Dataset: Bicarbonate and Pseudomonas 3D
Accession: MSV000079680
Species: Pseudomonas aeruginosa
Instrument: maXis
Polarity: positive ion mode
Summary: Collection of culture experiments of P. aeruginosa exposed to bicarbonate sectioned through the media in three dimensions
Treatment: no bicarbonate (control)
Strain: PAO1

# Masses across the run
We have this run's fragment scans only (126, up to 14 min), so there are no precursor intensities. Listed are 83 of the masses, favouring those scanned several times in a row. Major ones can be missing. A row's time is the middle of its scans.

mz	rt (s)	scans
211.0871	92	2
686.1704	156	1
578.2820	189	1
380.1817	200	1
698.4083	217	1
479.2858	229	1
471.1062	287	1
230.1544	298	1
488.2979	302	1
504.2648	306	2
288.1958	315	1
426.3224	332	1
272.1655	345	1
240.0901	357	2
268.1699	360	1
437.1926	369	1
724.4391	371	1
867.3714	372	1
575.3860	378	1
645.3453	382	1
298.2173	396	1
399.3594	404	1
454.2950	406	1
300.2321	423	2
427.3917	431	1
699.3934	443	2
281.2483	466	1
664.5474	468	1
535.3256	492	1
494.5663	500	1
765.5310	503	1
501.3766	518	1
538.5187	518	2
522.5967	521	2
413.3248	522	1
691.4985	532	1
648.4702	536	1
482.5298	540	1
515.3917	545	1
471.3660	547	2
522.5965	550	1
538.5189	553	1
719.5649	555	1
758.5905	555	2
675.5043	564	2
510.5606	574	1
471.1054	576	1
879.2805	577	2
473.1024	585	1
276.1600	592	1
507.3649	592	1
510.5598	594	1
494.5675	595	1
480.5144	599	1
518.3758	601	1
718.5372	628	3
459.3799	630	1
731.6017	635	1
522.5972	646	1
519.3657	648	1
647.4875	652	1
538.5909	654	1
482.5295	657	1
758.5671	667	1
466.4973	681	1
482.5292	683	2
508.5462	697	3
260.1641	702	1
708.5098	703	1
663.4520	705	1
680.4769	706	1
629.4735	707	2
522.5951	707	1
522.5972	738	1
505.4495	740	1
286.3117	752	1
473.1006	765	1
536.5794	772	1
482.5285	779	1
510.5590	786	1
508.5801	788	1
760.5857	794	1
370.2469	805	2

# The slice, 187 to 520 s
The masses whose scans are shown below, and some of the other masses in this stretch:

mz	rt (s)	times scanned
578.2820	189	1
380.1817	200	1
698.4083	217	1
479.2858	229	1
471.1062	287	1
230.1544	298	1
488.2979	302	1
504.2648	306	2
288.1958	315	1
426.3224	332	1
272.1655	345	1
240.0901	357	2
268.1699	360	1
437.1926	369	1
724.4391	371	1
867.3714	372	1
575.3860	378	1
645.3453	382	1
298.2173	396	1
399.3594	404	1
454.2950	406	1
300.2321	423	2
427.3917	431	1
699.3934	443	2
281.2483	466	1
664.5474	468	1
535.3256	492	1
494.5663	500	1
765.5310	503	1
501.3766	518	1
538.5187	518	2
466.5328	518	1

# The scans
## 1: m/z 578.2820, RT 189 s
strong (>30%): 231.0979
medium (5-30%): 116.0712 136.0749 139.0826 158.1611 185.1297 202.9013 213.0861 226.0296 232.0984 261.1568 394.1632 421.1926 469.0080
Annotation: Ion formula probably C27H40N5O9+. Confidence 0.59.
Possible structures for C27H39N5O9 [M+H]+ (probability):
  CC(C)CC(NC(=O)C(C)N)C(=O)NC(Cc1ccc(O)cc1)C(=O)N1CCCC1C(=O)NC(CC(=O)O)C(=O)O (in silico), p=0.10
  something else, p=0.90
Fragment ions:
  421.1926 C16H29N4O9+
  394.1632 C18H24N3O7+
  231.0979 C9H15N2O5+
  213.0861 C9H13N2O4+
  136.0749 C8H10NO+
  116.0712 C5H10NO2+

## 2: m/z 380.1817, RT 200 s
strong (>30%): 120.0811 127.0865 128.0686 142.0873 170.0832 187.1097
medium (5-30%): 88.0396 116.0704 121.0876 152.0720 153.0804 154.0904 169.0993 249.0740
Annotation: Likely formula C18H25N3O6 ([M+H]+, ion C18H26N3O6+). Confidence 0.81.
Possible structures for C18H25N3O6 [M+H]+ (probability):
  Asp-Val-Phe, CC(C)C(NC(=O)C(N)CC(=O)O)C(=O)NC(Cc1ccccc1)C(=O)O, p=0.38
  Val-Asp-Phe, CC(C)C(N)C(=O)NC(CC(=O)O)C(=O)NC(Cc1ccccc1)C(=O)O, p=0.06
  something else, p=0.56
Fragment ions:
  187.1097 C11H13N3+•
  170.0832 C11H10N2+•
  142.0873 C7H12NO2+
  127.0865 C6H11N2O+
  121.0876 C8H11N+•
  120.0811 C8H10N+
  116.0704 C5H10NO2+
  88.0396 C3H6NO2+

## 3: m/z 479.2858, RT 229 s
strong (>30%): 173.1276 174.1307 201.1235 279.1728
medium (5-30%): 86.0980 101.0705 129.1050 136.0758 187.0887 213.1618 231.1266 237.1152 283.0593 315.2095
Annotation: Small ions: 101.0705 C4H9N2O+.

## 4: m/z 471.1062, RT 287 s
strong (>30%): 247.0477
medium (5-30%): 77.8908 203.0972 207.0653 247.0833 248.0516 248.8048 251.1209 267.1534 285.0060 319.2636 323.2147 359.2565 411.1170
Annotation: Ion formula probably C26H16N4NaO4+. This ion alone may not settle the call.

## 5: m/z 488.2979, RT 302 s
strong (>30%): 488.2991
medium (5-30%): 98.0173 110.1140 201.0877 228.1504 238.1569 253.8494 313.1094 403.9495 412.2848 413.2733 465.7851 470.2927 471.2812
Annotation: Ion formula probably C26H43NNaO6+.

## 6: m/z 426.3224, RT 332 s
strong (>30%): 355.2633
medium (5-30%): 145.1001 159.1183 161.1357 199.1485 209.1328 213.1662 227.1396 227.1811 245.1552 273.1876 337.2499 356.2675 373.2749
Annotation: Likely formula C24H40O5 ([M+NH4]+, ion C24H44NO5+). Confidence 0.92.
Possible structures for C24H40O5 [M+NH4]+ (probability):
  Muricholic acid, CC(CCC(=O)O)C1CCC2C3C(O)C(O)C4CC(O)CCC4(C)C3CCC12C, p=0.19
  cholic acid, CC(CCC(=O)O)C1CCC2C3C(O)CC4CC(O)CCC4(C)C3CC(O)C12C, p=0.11
  avicholic acid, CC(CCC(=O)O)C1C(O)CC2C3C(O)CC4CC(O)CCC4(C)C3CCC21C, p=0.05
  1,3,12-Trihydroxycholan-24-oic acid, CC(CCC(=O)O)C1CCC2C3CCC4CC(O)CC(O)C4(C)C3CC(O)C12C, p=0.05
  CC(CCC(=O)O)C1CCC2C3C(O)CC4CCC(O)CC4(C)C3CC(O)C12C, p=0.04
  something else, p=0.56
Fragment ions:
  373.2749 C24H37O3+
  355.2633 C24H35O2+
  337.2499 C24H33O+
  209.1328 C16H17+
  199.1485 C15H19+
  145.1001 C11H13+

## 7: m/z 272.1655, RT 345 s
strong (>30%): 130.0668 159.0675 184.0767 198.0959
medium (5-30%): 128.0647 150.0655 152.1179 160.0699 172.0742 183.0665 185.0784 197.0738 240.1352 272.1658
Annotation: Unknown.

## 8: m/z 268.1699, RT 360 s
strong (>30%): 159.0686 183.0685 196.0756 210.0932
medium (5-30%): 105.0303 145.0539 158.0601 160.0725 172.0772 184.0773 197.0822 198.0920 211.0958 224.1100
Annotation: The ion is C18H22NO+. This scan alone may not settle the call.

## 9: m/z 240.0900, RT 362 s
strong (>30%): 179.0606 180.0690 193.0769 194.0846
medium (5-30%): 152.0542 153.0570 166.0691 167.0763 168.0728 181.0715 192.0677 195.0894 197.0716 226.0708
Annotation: Losses from the precursor: CH2O2 to 194.0846, C2H4O2 to 180.0690.

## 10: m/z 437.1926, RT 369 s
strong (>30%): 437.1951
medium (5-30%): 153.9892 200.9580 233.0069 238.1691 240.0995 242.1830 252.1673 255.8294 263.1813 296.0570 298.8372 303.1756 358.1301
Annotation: Ion formula probably C24H30NaO6+. This scan alone may not settle the call.

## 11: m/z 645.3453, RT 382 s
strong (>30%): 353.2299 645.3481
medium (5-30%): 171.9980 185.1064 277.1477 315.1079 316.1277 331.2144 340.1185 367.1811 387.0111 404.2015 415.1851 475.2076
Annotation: Ion formula probably C30H54NaO13+. This scan alone may not settle the call.

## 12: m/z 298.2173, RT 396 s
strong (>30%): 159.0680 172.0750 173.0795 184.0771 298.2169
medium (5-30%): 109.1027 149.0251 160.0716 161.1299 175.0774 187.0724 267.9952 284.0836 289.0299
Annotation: Unknown.

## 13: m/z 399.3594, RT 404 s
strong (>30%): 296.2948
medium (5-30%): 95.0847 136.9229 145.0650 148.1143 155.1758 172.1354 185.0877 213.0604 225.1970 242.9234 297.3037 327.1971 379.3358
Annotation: Likely formula C23H46N2O3 ([M+H]+, ion C23H47N2O3+). Confidence 0.74.
Possible structures for C23H46N2O3 [M+H]+ (probability):
  pendecamaine, CCCCCCCCCCCCCCCC(=O)NCCC[N+](C)(C)CC(=O)[O-], p=0.50
  something else, p=0.50
Fragment ions:
  296.2948 C19H38NO+
  225.1970 C13H25N2O+
  145.0650 C10H9O+
  95.0847 C7H11+

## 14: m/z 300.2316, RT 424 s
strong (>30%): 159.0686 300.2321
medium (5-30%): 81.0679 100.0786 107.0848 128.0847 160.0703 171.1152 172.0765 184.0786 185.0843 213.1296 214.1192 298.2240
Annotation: Ion formula probably C20H30NO+.

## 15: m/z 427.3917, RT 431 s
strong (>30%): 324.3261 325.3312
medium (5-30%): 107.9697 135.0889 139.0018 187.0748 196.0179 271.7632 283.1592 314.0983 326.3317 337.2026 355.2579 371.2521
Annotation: Ion formula probably C25H51N2O3+. This scan alone may not settle the call. Confidence 0.73.
Possible structures for C25H50N2O3 [M+H]+ (probability):
  carboxymethyl-dimethyl-[3-(octadecanoylamino)propyl]azanium, CCCCCCCCCCCCCCCCCC(=O)NCCC[N+](C)(C)CC(=O)[O-], p=0.25
  CC(C)CCCCCCCCCCCCCCC(=O)NCCC[N+](C)(C)CC(=O)[O-], p=0.06
  something else, p=0.69
Fragment ions:
  324.3261 C21H42NO+

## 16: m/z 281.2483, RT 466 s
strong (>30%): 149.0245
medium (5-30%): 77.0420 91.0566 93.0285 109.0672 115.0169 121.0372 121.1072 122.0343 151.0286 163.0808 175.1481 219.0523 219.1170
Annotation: Ion formula probably C18H33O2+. This scan alone may not settle the call. Much of the strong signal is not assigned to this ion.

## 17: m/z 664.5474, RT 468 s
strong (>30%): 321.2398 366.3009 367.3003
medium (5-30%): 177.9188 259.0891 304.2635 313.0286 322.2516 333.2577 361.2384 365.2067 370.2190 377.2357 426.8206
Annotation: Ion formula probably C40H74NO6+. This scan alone may not settle the call. Confidence 0.80.
Fragment ions:
  370.2190 C19H32NO6+
  366.3009 C22H40NO3+
  361.2384 C22H33O4+
  333.2577 C25H33+
  322.2516 C23H32N+
  321.2398 C20H33O3+
  304.2635 C20H34NO+

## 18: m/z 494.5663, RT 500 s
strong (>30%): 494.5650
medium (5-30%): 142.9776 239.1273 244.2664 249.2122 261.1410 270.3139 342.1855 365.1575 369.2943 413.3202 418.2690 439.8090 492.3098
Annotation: Ion formula probably C34H72N+. Much of the strong signal is not assigned to this ion.

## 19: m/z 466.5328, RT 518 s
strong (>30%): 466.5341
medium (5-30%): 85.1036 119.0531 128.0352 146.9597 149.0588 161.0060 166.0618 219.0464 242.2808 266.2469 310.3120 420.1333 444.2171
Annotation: Ion formula probably C32H68N+. This scan alone may not settle the call. Much of the strong signal is not assigned to this ion.

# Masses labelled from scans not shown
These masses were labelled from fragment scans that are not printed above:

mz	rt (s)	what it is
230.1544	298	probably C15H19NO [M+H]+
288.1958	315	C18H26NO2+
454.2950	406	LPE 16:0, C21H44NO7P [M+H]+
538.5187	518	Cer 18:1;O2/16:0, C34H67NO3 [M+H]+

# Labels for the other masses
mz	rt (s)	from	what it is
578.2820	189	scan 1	tentatively C27H40N5O9+
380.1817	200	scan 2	probably C18H25N3O6 [M+H]+
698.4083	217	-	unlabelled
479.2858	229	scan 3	unlabelled
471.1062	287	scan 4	tentatively C26H16N4NaO4+
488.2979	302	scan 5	tentatively C26H43NNaO6+
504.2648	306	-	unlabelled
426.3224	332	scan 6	probably C24H40O5 [M+NH4]+
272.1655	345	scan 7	unlabelled
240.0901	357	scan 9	unlabelled
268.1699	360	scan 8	probably C18H22NO+
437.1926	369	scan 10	tentatively C24H30NaO6+
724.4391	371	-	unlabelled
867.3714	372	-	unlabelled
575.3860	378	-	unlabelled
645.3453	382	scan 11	tentatively C30H54NaO13+
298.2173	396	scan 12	unlabelled
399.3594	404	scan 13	probably C23H46N2O3 [M+H]+
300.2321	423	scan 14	tentatively C20H30NO+
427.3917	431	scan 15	tentatively C25H51N2O3+
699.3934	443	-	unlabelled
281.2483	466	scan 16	tentatively C18H33O2+ (the spectrum may be mixed)
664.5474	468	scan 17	tentatively C40H74NO6+
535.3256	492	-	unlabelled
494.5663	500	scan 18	tentatively C34H72N+ (the spectrum may be mixed)
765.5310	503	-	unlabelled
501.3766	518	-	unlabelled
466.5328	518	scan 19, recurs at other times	tentatively C32H68N+ (the spectrum may be mixed) (perhaps background, or a peak's tail)